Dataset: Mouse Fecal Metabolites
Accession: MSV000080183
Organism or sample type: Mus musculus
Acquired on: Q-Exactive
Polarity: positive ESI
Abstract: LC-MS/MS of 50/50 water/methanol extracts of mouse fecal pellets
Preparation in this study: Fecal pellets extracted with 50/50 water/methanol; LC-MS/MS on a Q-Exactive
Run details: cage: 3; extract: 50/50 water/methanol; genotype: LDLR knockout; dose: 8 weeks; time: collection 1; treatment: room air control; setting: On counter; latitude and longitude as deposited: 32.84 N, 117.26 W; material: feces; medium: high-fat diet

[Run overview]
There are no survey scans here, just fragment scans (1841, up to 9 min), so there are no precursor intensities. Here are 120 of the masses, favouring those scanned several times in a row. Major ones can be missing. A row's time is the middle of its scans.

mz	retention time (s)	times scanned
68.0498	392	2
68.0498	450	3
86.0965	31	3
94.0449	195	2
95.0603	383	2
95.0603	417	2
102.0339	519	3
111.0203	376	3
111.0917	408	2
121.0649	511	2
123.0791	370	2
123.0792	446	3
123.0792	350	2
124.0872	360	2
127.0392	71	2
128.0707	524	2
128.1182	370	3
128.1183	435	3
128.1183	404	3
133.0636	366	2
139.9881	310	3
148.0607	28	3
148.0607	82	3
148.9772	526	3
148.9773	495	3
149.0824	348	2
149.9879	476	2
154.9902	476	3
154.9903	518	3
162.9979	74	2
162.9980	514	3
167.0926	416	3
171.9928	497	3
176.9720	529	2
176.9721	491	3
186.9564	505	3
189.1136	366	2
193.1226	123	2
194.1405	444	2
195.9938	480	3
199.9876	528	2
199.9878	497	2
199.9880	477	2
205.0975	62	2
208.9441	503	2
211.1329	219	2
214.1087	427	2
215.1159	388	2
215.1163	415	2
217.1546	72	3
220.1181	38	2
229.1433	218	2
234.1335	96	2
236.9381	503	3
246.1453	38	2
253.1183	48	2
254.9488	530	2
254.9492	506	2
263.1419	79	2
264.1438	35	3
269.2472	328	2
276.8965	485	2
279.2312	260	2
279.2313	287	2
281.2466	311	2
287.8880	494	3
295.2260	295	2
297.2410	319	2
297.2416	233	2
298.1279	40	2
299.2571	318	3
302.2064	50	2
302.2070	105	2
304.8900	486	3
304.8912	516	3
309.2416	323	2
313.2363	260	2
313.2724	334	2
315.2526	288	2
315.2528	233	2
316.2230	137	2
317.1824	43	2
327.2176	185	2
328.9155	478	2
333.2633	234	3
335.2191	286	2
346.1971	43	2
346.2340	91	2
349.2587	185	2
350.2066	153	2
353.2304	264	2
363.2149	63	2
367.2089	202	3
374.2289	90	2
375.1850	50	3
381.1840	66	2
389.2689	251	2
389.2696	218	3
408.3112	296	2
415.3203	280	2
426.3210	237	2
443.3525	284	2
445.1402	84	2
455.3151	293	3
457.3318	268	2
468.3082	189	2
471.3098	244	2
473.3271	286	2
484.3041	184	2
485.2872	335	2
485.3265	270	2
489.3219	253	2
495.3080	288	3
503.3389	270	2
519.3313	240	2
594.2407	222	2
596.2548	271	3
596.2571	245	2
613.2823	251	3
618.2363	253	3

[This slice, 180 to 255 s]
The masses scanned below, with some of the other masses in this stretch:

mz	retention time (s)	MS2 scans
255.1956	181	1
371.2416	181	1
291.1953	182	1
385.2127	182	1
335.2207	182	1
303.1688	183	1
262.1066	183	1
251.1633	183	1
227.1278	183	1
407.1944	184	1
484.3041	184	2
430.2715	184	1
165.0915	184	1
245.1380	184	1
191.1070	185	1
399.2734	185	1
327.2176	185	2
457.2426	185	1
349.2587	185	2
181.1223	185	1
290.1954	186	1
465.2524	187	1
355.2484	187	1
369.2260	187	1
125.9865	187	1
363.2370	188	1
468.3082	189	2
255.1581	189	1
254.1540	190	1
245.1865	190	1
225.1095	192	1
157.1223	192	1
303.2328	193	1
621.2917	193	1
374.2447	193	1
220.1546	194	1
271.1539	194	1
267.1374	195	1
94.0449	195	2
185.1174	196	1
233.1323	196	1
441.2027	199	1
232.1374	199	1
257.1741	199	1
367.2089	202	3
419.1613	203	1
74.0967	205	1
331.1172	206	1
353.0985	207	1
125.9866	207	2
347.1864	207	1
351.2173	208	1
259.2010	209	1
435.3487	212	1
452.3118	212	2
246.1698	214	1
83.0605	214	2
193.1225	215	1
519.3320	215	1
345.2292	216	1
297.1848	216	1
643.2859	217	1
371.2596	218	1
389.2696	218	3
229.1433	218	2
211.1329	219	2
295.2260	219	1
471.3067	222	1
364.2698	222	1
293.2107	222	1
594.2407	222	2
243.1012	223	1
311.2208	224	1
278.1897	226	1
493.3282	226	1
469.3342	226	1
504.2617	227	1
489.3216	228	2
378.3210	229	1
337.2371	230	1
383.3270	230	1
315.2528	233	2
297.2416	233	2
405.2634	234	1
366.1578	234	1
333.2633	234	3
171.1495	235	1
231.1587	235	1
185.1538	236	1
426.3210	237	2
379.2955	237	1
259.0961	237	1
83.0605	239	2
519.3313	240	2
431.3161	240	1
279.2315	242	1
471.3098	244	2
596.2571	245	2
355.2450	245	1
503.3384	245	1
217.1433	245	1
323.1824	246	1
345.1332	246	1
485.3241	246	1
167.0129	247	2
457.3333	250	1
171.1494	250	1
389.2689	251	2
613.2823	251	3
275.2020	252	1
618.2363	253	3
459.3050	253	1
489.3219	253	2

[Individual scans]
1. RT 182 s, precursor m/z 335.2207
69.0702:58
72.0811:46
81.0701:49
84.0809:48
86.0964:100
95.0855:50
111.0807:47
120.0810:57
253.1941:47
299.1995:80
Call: Mass differences fit 2 H2O to 299.1995. Low-mass fragments fit 120.0810 C8H10N+, 95.0855 C7H11+, 86.0964 C5H12N+, 84.0809 C5H10N+, 81.0701 C6H9+, 72.0811 C4H10N+, 69.0702 C5H9+. Commonly read as 120.0810 (phenylalanine immonium), 86.0964 (leucine or isoleucine immonium), 84.0809 (lysine or pipecolate immonium), though other structures fit.

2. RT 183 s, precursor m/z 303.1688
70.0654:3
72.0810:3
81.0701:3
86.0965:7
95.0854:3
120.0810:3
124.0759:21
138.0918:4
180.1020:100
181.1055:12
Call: Ion formula probably C17H23N2O3+. Estimated probability 0.53.
Peak assignments:
- 86.0965 = C5H12N+
- 124.0759 = C7H10NO+
- 180.1020 = C10H14NO2+

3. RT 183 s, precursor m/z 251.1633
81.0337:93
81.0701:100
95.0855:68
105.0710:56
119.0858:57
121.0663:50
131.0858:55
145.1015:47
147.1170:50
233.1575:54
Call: Low-mass fragments fit 147.1170 C11H15+, 145.1015 C11H13+, 131.0858 C10H11+, 119.0858 C9H11+, 105.0710 C8H9+, 95.0855 C7H11+, 81.0701 C6H9+.

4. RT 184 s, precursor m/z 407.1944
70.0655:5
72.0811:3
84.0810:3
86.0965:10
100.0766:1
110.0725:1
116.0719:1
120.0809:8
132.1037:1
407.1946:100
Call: C22H28N2NaO4+; most likely C22H28N2O4 as [M+Na]+. No structure assigned. This ion alone may not settle the call. Estimated probability 0.90.
Peak assignments:
- 70.0655 = C4H8N+
- 72.0811 = C4H10N+
- 84.0810 = C5H10N+
- 86.0965 = C5H12N+
- 100.0766 = C5H10NO+
- 116.0719 = C5H10NO2+
- 120.0809 = C8H10N+
- 407.1946 = C22H28N2NaO4+ precursor

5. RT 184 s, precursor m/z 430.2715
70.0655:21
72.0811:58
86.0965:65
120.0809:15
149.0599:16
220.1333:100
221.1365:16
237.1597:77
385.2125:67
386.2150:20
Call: Mass differences fit C2H7N to 385.2125. Low-mass fragments fit 120.0809 C8H10N+, 86.0965 C5H12N+, 72.0811 C4H10N+, 70.0655 C4H8N+. Commonly read as 86.0965 (leucine or isoleucine immonium), 70.0655 (proline immonium), though other structures fit.

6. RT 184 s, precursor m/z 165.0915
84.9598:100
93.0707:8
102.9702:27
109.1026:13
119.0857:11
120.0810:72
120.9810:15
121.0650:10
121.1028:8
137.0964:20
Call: Mass differences fit CO to 137.0964, CH2O2 to 119.0857. Low-mass fragments fit 120.0810 C8H10N+, 119.0857 C9H11+, 109.1026 C8H13+, 93.0707 C7H9+. Commonly read as 120.0810 (phenylalanine immonium), though other structures fit.

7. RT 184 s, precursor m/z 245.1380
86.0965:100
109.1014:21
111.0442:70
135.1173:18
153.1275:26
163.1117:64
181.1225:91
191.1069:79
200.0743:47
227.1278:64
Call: Mass differences fit H2O to 227.1278, 3 H2O to 191.1069, CH2O2 + H2O to 181.1225. Low-mass fragments fit 135.1173 C10H15+, 109.1014 C8H13+, 86.0965 C5H12N+. Commonly read as 86.0965 (leucine or isoleucine immonium), though other structures fit. Ranked ion formulas (unconfirmed): C13H17N4O+ 0.47.

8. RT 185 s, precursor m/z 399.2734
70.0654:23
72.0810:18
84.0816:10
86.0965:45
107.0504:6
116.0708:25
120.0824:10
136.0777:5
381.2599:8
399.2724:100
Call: Low-mass fragments fit 116.0708 C5H10NO2+, 107.0504 C7H7O+, 86.0965 C5H12N+, 84.0816 C5H10N+, 72.0810 C4H10N+, 70.0654 C4H8N+. Commonly read as 86.0965 (leucine or isoleucine immonium), 84.0816 (lysine or pipecolate immonium), 70.0654 (proline immonium), though other structures fit.

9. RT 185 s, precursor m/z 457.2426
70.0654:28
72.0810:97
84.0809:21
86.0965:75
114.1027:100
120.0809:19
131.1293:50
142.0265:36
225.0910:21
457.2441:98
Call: Ion formula probably C19H33N6O7+. The call may need more than this one scan. Estimated probability 0.54.
Peak assignments:
- 70.0654 = C4H8N+
- 72.0810 = C4H10N+
- 84.0809 = C5H10N+
- 86.0965 = C5H12N+
- 114.1027 = C5H12N3+
- 120.0809 = C8H10N+
- 131.1293 = C5H15N4+
- 225.0910 = C15H13O2+
- 457.2441 = C19H33N6O7+ precursor

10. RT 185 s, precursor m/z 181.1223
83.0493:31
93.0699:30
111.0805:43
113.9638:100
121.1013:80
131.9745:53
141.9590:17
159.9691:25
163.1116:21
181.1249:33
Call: The ion is C11H17O2+. Estimated probability 1.00.
Peak assignments:
- 83.0493 = C5H7O+
- 93.0699 = C7H9+
- 111.0805 = C7H11O+
- 121.1013 = C9H13+
- 163.1116 = C11H15O+

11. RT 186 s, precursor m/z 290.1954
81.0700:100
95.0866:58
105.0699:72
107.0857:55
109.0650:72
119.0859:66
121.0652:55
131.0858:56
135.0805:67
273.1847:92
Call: Ion formula probably C14H28NO5+. A better scan would help confirm this. Estimated probability 0.88.
Peak assignments:
- 81.0700 = C6H9+
- 95.0866 = C7H11+
- 105.0699 = C8H9+
- 107.0857 = C8H11+
- 109.0650 = C7H9O+
- 119.0859 = C9H11+
- 121.0652 = C8H9O+
- 131.0858 = C10H11+
- 135.0805 = C9H11O+

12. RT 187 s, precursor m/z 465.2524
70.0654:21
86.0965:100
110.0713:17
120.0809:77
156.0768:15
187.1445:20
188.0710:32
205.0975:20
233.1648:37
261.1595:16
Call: C26H33N4O4+; most likely C26H32N4O4 as [M+H]+. No structure assigned. Estimated probability 0.95.
Peak assignments:
- 70.0654 = C4H8N+
- 86.0965 = C5H12N+
- 110.0713 = C5H8N3+
- 120.0809 = C8H10N+
- 156.0768 = C6H10N3O2+
- 187.1445 = C9H19N2O2+
- 188.0710 = C11H10NO2+
- 205.0975 = C11H13N2O2+
- 233.1648 = C14H21N2O+
- 261.1595 = C15H21N2O2+

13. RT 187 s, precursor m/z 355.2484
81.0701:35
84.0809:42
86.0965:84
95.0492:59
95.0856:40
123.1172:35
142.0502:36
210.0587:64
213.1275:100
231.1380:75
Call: Low-mass fragments fit 142.0502 C6H8NO3+, 123.1172 C9H15+, 95.0856 C7H11+, 86.0965 C5H12N+, 84.0809 C5H10N+, 81.0701 C6H9+. Commonly read as 86.0965 (leucine or isoleucine immonium), 84.0809 (lysine or pipecolate immonium), though other structures fit.

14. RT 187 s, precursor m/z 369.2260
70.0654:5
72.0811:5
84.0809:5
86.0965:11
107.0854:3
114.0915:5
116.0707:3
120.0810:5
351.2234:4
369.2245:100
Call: Low-mass fragments fit 120.0810 C8H10N+, 116.0707 C5H10NO2+, 107.0854 C8H11+, 86.0965 C5H12N+, 84.0809 C5H10N+, 72.0811 C4H10N+, 70.0654 C4H8N+. Commonly read as 120.0810 (phenylalanine immonium), 86.0965 (leucine or isoleucine immonium), 84.0809 (lysine or pipecolate immonium), though other structures fit.

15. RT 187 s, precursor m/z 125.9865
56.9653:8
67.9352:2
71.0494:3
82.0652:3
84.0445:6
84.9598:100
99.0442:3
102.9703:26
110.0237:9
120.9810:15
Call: Probably not a sample metabolite as such: calcium adduct ion, CaC3H4NO2+. Estimated probability 0.65.

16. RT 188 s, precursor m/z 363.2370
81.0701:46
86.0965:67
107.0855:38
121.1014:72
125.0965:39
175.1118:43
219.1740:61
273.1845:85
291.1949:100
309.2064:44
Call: Mass differences fit 3 H2O to 309.2064. Low-mass fragments fit 121.1014 C9H13+, 107.0855 C8H11+, 86.0965 C5H12N+, 81.0701 C6H9+. Commonly read as 86.0965 (leucine or isoleucine immonium), though other structures fit.

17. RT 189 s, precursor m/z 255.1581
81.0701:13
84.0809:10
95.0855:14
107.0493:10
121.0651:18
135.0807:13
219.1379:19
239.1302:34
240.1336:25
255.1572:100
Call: Mass differences fit 2 H2O to 219.1379. Low-mass fragments fit 95.0855 C7H11+, 84.0809 C5H10N+, 81.0701 C6H9+. Commonly read as 84.0809 (lysine or pipecolate immonium), though other structures fit.

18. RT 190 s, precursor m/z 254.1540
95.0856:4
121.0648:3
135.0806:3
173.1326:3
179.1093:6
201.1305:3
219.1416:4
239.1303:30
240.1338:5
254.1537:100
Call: Ion formula probably C17H20NO+. Estimated probability 0.74.
Peak assignments:
- 95.0856 = C7H11+
- 121.0648 = C8H9O+
- 135.0806 = C9H11O+
- 173.1326 = C13H17+
- 254.1537 = C17H20NO+ precursor

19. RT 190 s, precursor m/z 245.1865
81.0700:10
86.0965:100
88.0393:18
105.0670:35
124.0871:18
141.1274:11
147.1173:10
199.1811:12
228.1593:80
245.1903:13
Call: C12H25N2O3+; most likely C12H24N2O3 as [M+H]+. No structure assigned. Estimated probability 0.96.
Peak assignments:
- 81.0700 = C6H9+
- 86.0965 = C5H12N+
- 88.0393 = C3H6NO2+
- 105.0670 = C3H9N2O2+
- 141.1274 = C9H17O+
- 147.1173 = C11H15+
- 199.1811 = C11H23N2O+
- 228.1593 = C12H22NO3+
Candidates for C12H24N2O3 [M+H]+, with the chance of each:
- CCCCCCCCC(=O)NCC(N)C(=O)O (in silico): 14%
- CCCCCCCCC(=O)NC(CN)C(=O)O (in silico): 4%
- not listed: 82%

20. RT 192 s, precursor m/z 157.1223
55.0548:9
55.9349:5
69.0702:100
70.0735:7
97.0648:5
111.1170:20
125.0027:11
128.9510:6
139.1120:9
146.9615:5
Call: C9H17O2+; most likely C9H16O2 as [M+H]+. No structure assigned. Estimated probability 0.94.
Peak assignments:
- 55.0548 = C4H7+
- 69.0702 = C5H9+
- 97.0648 = C6H9O+
- 111.1170 = C8H15+
- 139.1120 = C9H15O+
Candidates for C9H16O2 [M+H]+, with the chance of each:
- Delta-nonalactone, CCCCC1CCCC(=O)O1: 29%
- 3-Methyl-4-octanolide, CCCCC1OC(=O)CC1C: 8%
- -Nonanolactone, CCCCCC1CCC(=O)O1: 6%
- 5-butyl-3-methyloxolan-2-one, CCCCC1CC(C)C(=O)O1: 4%
- 7-propyloxepan-2-one, CCCC1CCCCC(=O)O1: 4%
- not listed: 49%

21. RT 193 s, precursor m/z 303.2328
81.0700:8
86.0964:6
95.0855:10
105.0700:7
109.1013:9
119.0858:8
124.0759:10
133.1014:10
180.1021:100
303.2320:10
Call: Low-mass fragments fit 133.1014 C10H13+, 119.0858 C9H11+, 109.1013 C8H13+, 105.0700 C8H9+, 95.0855 C7H11+, 86.0964 C5H12N+, 81.0700 C6H9+.

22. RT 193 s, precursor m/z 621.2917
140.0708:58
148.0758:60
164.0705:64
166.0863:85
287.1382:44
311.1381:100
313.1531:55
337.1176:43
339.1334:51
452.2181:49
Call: C33H41N4O8+; most likely C33H40N4O8 as [M+H]+. No structure assigned. Estimated probability 0.98.
Peak assignments:
- 140.0708 = C7H10NO2+
- 148.0758 = C9H10NO+
- 164.0705 = C9H10NO2+
- 166.0863 = C9H12NO2+
- 287.1382 = C16H19N2O3+
- 339.1334 = C19H19N2O4+
- 452.2181 = C25H30N3O5+

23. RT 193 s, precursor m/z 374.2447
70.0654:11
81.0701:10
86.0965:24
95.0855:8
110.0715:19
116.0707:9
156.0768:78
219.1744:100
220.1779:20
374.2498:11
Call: C21H32N3O3+; most likely C21H31N3O3 as [M+H]+. No structure assigned. Estimated probability 0.90. Likely class: Carboxylic acids and derivatives.
Peak assignments:
- 70.0654 = C4H8N+
- 81.0701 = C6H9+
- 86.0965 = C5H12N+
- 95.0855 = C7H11+
- 110.0715 = C5H8N3+
- 116.0707 = C5H10NO2+
- 156.0768 = C6H10N3O2+
- 219.1744 = C15H23O+
Candidates for C21H31N3O3 [M+H]+, with the chance of each:
- CC(C)(C)c1cc(CNC(Cc2cnc[nH]2)C(=O)O)cc(C(C)(C)C)c1O (in silico): 20%
- not listed: 80%

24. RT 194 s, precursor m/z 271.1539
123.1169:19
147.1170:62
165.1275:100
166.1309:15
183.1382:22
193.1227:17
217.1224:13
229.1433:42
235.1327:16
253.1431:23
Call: C14H23O5+; most likely C14H22O5 as [M+H]+. No structure assigned. Estimated probability 0.92.
Peak assignments:
- 123.1169 = C9H15+
- 147.1170 = C11H15+
- 165.1275 = C11H17O+
- 183.1382 = C11H19O2+
- 193.1227 = C12H17O2+
- 217.1224 = C14H17O2+
- 229.1433 = C12H21O4+
- 235.1327 = C14H19O3+
- 253.1431 = C14H21O4+

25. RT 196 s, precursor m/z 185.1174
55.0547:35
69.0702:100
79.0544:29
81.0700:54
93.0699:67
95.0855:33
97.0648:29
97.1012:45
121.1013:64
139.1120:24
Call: C10H17O3+; most likely C10H16O3 as [M+H]+. No structure assigned. Estimated probability 0.79.
Peak assignments:
- 55.0547 = C4H7+
- 69.0702 = C5H9+
- 79.0544 = C6H7+
- 81.0700 = C6H9+
- 93.0699 = C7H9+
- 95.0855 = C7H11+
- 97.0648 = C6H9O+
- 97.1012 = C7H13+
- 121.1013 = C9H13+
- 139.1120 = C9H15O+
Candidates, with the chance of each:
- Sebacic acid, O=C(O)CCCCCCCCC(=O)O as [M+H-H2O]+: 18%
- oxacycloundecane-2,11-dione, O=C1CCCCCCCCC(=O)O1 as [M+H]+: 3%
- not listed: 79%

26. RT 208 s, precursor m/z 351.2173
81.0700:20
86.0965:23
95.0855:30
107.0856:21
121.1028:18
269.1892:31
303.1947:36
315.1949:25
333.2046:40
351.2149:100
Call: Mass differences fit 2 H2O to 315.1949. Low-mass fragments fit 107.0856 C8H11+, 95.0855 C7H11+, 86.0965 C5H12N+, 81.0700 C6H9+. Commonly read as 86.0965 (leucine or isoleucine immonium), though other structures fit.

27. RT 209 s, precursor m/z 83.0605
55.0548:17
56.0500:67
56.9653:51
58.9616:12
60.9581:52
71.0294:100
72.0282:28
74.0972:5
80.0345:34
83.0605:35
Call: The ion is C4H7N2+. A better scan would help confirm this. Much of the strong signal is not assigned to this ion.

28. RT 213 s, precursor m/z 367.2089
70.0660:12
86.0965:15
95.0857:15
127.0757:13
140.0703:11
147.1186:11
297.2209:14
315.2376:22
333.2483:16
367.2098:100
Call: Low-mass fragments fit 95.0857 C7H11+, 86.0965 C5H12N+, 70.0660 C4H8N+. Commonly read as 86.0965 (leucine or isoleucine immonium), 70.0660 (proline immonium), though other structures fit.

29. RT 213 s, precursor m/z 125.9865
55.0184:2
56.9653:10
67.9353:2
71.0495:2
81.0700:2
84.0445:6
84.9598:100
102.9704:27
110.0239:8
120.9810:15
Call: Probably not a sample metabolite as such: calcium adduct ion, CaC3H4NO2+. Estimated probability 0.65.

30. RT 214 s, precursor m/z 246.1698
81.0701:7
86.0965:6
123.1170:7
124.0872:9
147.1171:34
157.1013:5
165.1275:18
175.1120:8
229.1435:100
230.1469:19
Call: Probably FA 12:2;O2, C12H20O4, as [M+NH4]+. Estimated probability 0.70.
Peak assignments:
- 81.0701 = C6H9+
- 123.1170 = C9H15+
- 147.1171 = C11H15+
- 157.1013 = C12H13+
- 165.1275 = C11H17O+
- 175.1120 = C12H15O+
- 229.1435 = C12H21O4+

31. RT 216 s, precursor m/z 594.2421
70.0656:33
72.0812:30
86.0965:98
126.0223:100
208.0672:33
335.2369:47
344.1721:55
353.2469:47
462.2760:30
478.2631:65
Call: C26H44NO10S2+; most likely C26H43NO10S2 as [M+H]+. No structure assigned. Estimated probability 0.76. Likely class: Steroids and steroid derivatives.
Peak assignments:
- 70.0656 = C4H8N+
- 72.0812 = C4H10N+
- 86.0965 = C5H12N+
- 126.0223 = C2H8NO3S+
- 335.2369 = C24H31O+
- 353.2469 = C24H33O2+

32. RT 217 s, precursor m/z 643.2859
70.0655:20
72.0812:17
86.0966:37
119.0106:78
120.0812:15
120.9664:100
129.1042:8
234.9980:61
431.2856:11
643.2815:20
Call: Low-mass fragments fit 120.0812 C8H10N+, 86.0966 C5H12N+, 72.0812 C4H10N+, 70.0655 C4H8N+. Commonly read as 86.0966 (leucine or isoleucine immonium), 70.0655 (proline immonium), though other structures fit.

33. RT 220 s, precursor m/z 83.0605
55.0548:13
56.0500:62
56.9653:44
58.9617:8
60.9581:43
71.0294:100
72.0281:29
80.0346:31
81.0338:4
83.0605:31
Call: The ion is C4H7N2+. A better scan would help confirm this. Much of the strong signal is not assigned to this ion.

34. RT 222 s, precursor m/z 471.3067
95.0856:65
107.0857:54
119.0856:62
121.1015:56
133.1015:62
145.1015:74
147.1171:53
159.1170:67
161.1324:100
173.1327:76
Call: Low-mass fragments fit 173.1327 C13H17+, 159.1170 C12H15+, 147.1171 C11H15+, 145.1015 C11H13+, 133.1015 C10H13+, 121.1015 C9H13+, 119.0856 C9H11+, 107.0857 C8H11+, 95.0856 C7H11+. Ranked ion formulas (unconfirmed): C24H43N2O7+ 0.15.

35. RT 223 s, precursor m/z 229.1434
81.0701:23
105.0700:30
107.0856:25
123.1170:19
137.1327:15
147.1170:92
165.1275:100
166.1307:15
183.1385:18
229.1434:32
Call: Comes out with scan 30, and together they fit one molecule, C12H20O4, as [M+NH4]+ there and [M+H]+ here. A weak lead: FA 12:2;O2, C12H20O4, [M+H]+. Estimated probability 0.53.
Peak assignments:
- 81.0701 = C6H9+
- 105.0700 = C8H9+
- 107.0856 = C8H11+
- 123.1170 = C9H15+
- 137.1327 = C10H17+
- 147.1170 = C11H15+
- 165.1275 = C11H17O+
- 183.1385 = C11H19O2+
- 229.1434 = C12H21O4+ precursor

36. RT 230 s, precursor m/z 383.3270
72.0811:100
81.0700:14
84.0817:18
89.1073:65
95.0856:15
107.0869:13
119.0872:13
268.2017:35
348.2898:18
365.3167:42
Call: A weak lead: FA 18:2;O2 amide of putrescine, C22H42N2O3, [M+H]+. Estimated probability 0.64.
Peak assignments:
- 72.0811 = C4H10N+
- 81.0700 = C6H9+
- 84.0817 = C5H10N+
- 89.1073 = C4H13N2+
- 95.0856 = C7H11+
- 107.0869 = C8H11+
- 348.2898 = C22H38NO2+
- 365.3167 = C22H41N2O2+

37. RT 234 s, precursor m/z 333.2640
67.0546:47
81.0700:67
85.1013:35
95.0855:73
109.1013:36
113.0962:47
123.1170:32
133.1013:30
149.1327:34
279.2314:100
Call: C18H37O5+; most likely C18H36O5 as [M+H]+. No structure assigned. A better scan would help confirm this. Estimated probability 0.90.
Peak assignments:
- 67.0546 = C5H7+
- 81.0700 = C6H9+
- 85.1013 = C6H13+
- 95.0855 = C7H11+
- 109.1013 = C8H13+
- 113.0962 = C7H13O+
- 123.1170 = C9H15+
- 133.1013 = C10H13+
- 149.1327 = C11H17+
- 279.2314 = C18H31O2+

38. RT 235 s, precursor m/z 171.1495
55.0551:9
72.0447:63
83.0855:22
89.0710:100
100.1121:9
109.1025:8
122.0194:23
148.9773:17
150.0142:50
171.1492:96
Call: [M+H]+ of C9H18N2O; best candidate, uncertain: 3-Cyclohexyl-1,1-dimethylurea, CN(C)C(=O)NC1CCCCC1. Estimated probability 0.62.
Peak assignments:
- 55.0551 = C4H7+
- 72.0447 = C3H6NO+
- 83.0855 = C6H11+
- 89.0710 = C3H9N2O+
- 100.1121 = C6H14N+
- 109.1025 = C8H13+
- 171.1492 = C9H19N2O+ precursor
Candidates for C9H18N2O [M+H]+, with the chance of each:
- 3-Cyclohexyl-1,1-dimethylurea, CN(C)C(=O)NC1CCCCC1: 62%
- not listed: 38%

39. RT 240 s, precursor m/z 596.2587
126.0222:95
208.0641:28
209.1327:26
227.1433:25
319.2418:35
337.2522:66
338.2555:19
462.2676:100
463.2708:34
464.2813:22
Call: Tentatively 3-Sulfocholyltaurine, CC(CCC(=O)NCCS(=O)(=O)O)C1CCC2C3C(O)CC4CC(OS(=O)(=O)O)CCC4(C)C3CC(O)C12C or a related isomer (C26H45NO10S2, [M+H]+). Estimated probability 0.52.
Peak assignments:
- 126.0222 = C2H8NO3S+
- 208.0641 = C7H14NO4S+
- 209.1327 = C16H17+
- 227.1433 = C16H19O+
- 319.2418 = C24H31+
- 337.2522 = C24H33O+
Candidates for C26H45NO10S2 [M+H]+, with the chance of each:
- 3-Sulfocholyltaurine, CC(CCC(=O)NCCS(=O)(=O)O)C1CCC2C3C(O)CC4CC(OS(=O)(=O)O)CCC4(C)C3CC(O)C12C: 40%
- CC(CCC(=O)NCCS(=O)(=O)O)C1CCC2C3C(OS(=O)(=O)O)CC4CC(O)CCC4(C)C3CC(O)C12C: 13%
- CC(CCC(=O)NCCS(=O)(=O)O)C1CCC2C3C(OS(=O)(=O)O)C(O)C4CC(O)CCC4(C)C3CCC12C: 6%
- not listed: 41%

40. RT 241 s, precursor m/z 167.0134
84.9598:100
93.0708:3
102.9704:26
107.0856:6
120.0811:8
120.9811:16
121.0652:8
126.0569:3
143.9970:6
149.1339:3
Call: Likely inorganic or metal-containing ion. Estimated probability 0.80.

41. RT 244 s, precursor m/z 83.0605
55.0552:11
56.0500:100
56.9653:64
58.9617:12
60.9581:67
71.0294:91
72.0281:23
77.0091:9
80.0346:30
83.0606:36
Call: The ion is C4H7N2+. A better scan would help confirm this. Much of the strong signal is not assigned to this ion.

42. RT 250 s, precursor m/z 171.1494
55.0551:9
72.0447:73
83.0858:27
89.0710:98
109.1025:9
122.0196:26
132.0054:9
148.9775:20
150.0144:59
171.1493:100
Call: [M+H]+ of C9H18N2O; best candidate, uncertain: 3-Cyclohexyl-1,1-dimethylurea, CN(C)C(=O)NC1CCCCC1. Estimated probability 0.62.
Peak assignments:
- 55.0551 = C4H7+
- 72.0447 = C3H6NO+
- 83.0858 = C6H11+
- 89.0710 = C3H9N2O+
- 109.1025 = C8H13+
- 171.1493 = C9H19N2O+ precursor
Candidates for C9H18N2O [M+H]+, with the chance of each:
- 3-Cyclohexyl-1,1-dimethylurea, CN(C)C(=O)NC1CCCCC1: 62%
- not listed: 38%

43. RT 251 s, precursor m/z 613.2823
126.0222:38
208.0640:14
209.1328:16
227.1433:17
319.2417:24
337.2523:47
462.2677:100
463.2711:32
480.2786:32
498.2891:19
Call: Tentatively 3-Sulfocholyltaurine, CC(CCC(=O)NCCS(=O)(=O)O)C1CCC2C3C(O)CC4CC(OS(=O)(=O)O)CCC4(C)C3CC(O)C12C or a related isomer (C26H45NO10S2, [M+NH4]+). Estimated probability 0.52. Likely class: Steroids and steroid derivatives.
Peak assignments:
- 126.0222 = C2H8NO3S+
- 208.0640 = C7H14NO4S+
- 227.1433 = C16H19O+
- 498.2891 = C23H48NO6S2+
Candidates for C26H45NO10S2 [M+NH4]+, with the chance of each:
- 3-Sulfocholyltaurine, CC(CCC(=O)NCCS(=O)(=O)O)C1CCC2C3C(O)CC4CC(OS(=O)(=O)O)CCC4(C)C3CC(O)C12C: 28%
- CC(CCC(=O)NCCS(=O)(=O)O)C1CCC2C3C(OS(=O)(=O)O)CC4CC(O)CCC4(C)C3CC(O)C12C: 14%
- CC(CCC(=O)NCCS(=O)(=O)O)C1CCC2C3C(O)CC4CC(O)CCC4(C)C3CC(OS(=O)(=O)O)C12C (in silico): 3%
- not listed: 55%

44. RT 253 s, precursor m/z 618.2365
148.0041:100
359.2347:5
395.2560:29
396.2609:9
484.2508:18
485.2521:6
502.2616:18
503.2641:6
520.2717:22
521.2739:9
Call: Comes out with scan 43, and the two masses fit one molecule, C26H45NO10S2, as [M+NH4]+ there and [M+Na]+ here. Tentatively 3-Sulfocholyltaurine, CC(CCC(=O)NCCS(=O)(=O)O)C1CCC2C3C(O)CC4CC(OS(=O)(=O)O)CCC4(C)C3CC(O)C12C or a related isomer (C26H45NO10S2, [M+Na]+). Estimated probability 0.52.
Peak assignments:
- 520.2717 = C26H43NNaO6S+
Candidates for C26H45NO10S2 [M+Na]+, with the chance of each:
- 3-Sulfocholyltaurine, CC(CCC(=O)NCCS(=O)(=O)O)C1CCC2C3C(O)CC4CC(OS(=O)(=O)O)CCC4(C)C3CC(O)C12C: 14%
- CC(CCC(=O)NCCS(=O)(=O)O)C1CCC2C3C(OS(=O)(=O)O)CC4CC(O)CCC4(C)C3CC(O)C12C: 9%
- CC(CCC(=O)NCCS(=O)(=O)O)C1CCC2C3C(OS(=O)(=O)O)C(O)C4CC(O)CCC4(C)C3CCC12C: 7%
- not listed: 70%

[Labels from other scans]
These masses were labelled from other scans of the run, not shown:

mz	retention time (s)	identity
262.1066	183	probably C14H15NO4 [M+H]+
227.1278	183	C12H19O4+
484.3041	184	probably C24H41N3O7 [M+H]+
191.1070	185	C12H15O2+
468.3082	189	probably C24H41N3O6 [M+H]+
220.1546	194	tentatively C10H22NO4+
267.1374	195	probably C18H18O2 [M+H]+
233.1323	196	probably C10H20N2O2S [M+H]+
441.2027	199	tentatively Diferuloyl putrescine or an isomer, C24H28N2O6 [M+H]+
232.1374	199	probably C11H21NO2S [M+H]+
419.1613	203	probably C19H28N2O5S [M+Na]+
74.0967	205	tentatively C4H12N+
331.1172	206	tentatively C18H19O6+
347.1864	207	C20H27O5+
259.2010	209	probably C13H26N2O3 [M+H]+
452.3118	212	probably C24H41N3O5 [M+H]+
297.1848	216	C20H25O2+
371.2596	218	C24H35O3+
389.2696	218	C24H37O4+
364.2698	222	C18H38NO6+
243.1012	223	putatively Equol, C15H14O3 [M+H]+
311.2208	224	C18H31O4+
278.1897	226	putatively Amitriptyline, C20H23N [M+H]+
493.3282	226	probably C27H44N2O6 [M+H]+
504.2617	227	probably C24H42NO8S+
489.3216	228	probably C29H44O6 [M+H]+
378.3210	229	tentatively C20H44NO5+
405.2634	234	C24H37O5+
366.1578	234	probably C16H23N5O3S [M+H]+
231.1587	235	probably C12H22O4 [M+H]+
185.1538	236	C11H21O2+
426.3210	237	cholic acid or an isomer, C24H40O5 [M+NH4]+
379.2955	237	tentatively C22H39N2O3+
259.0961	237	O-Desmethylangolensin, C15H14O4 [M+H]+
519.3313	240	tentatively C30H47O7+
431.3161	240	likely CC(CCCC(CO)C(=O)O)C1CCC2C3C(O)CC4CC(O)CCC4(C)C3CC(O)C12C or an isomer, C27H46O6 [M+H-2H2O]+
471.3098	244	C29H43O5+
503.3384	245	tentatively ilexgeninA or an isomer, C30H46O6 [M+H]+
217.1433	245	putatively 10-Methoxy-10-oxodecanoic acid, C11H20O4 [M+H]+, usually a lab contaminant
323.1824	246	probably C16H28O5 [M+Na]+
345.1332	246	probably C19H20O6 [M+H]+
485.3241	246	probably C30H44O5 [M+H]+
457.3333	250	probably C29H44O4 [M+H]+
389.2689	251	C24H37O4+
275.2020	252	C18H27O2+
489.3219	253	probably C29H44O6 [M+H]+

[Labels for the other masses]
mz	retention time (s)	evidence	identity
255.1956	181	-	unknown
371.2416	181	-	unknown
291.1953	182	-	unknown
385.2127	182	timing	probably [M+H]+ of the molecule that gives 407.1944 (C22H28N2O4)
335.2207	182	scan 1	unknown
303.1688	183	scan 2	tentatively C17H23N2O3+
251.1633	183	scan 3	unknown
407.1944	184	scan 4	probably C22H28N2O4 [M+Na]+
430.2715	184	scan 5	unknown
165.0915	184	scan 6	unknown
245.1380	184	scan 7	unknown
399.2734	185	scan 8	unknown
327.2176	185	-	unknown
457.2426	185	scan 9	tentatively C19H33N6O7+
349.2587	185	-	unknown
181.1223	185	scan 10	C11H17O2+
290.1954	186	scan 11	tentatively C14H28NO5+
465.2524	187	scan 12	probably C26H32N4O4 [M+H]+
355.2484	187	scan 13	unknown
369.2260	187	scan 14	unknown
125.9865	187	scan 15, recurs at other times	probably a calcium adduct ion (perhaps background, or a peak's tail)
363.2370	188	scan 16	unknown
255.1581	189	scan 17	unknown
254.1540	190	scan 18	tentatively C17H20NO+
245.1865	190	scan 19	probably C12H24N2O3 [M+H]+
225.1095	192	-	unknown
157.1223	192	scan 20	probably C9H16O2 [M+H]+
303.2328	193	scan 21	unknown
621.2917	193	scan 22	probably C33H40N4O8 [M+H]+
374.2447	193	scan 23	probably C21H31N3O3 [M+H]+
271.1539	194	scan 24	probably C14H22O5 [M+H]+
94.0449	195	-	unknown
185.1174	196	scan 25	probably C10H16O3 [M+H]+
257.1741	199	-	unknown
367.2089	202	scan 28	unknown
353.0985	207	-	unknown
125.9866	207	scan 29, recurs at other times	probably a calcium adduct ion (perhaps background, or a peak's tail)
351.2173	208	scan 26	unknown
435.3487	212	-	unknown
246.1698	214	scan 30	likely FA 12:2;O2, C12H20O4 [M+NH4]+
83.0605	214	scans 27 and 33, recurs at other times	probably C4H7N2+ (the spectrum may be mixed) (perhaps background, or a peak's tail)
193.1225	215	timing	probably [M+H-2H2O]+ of the molecule that gives 246.1698 (likely FA 12:2;O2)
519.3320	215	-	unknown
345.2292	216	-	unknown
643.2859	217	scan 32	unknown
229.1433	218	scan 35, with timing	probably [M+H]+ of the molecule that gives 246.1698 (likely FA 12:2;O2)
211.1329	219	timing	probably [M+H-H2O]+ of the molecule that gives 246.1698 (likely FA 12:2;O2)
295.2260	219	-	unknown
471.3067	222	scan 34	unknown
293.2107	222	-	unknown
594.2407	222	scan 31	probably C26H43NO10S2 [M+H]+
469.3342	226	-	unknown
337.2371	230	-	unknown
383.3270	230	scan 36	tentatively FA 18:2;O2 amide of putrescine, C22H42N2O3 [M+H]+
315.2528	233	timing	probably [M+H-H2O]+ of the molecule that gives 333.2633 (C18H36O5)
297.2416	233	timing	probably [M+H-2H2O]+ of the molecule that gives 333.2633 (C18H36O5)
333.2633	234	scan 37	probably C18H36O5 [M+H]+
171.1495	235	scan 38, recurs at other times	tentatively 3-Cyclohexyl-1,1-dimethylurea, C9H18N2O [M+H]+ (perhaps background, or a peak's tail)
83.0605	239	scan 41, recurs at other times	probably C4H7N2+ (the spectrum may be mixed) (perhaps background, or a peak's tail)
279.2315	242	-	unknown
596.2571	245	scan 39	tentatively 3-Sulfocholyltaurine or an isomer, C26H45NO10S2 [M+H]+
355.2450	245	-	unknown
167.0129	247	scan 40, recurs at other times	probably an inorganic or metal-containing ion (perhaps background, or a peak's tail)
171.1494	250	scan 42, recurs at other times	tentatively 3-Cyclohexyl-1,1-dimethylurea, C9H18N2O [M+H]+ (perhaps background, or a peak's tail)
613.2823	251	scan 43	tentatively 3-Sulfocholyltaurine or an isomer, C26H45NO10S2 [M+NH4]+
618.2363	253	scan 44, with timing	probably [M+Na]+ of the molecule that gives 613.2823 (tentatively 3-Sulfocholyltaurine or an isomer)
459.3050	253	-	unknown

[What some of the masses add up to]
- At 184 s, 2 masses probably come from one molecule, C22H28N2O4: 407.1944 [M+Na]+ and 385.2127 [M+H]+.
- At 214 s, 4 masses probably come from one molecule, likely FA 12:2;O2 (C12H20O4): 246.1698 [M+NH4]+, 229.1433 [M+H]+, 211.1329 [M+H-H2O]+ and 193.1225 [M+H-2H2O]+.
- At 234 s, 3 masses probably come from one molecule, C18H36O5: 333.2633 [M+H]+, 315.2528 [M+H-H2O]+ and 297.2416 [M+H-2H2O]+.
- At 251 s, 2 masses probably come from one molecule, tentatively 3-Sulfocholyltaurine or an isomer (C26H45NO10S2): 613.2823 [M+NH4]+ and 618.2363 [M+Na]+.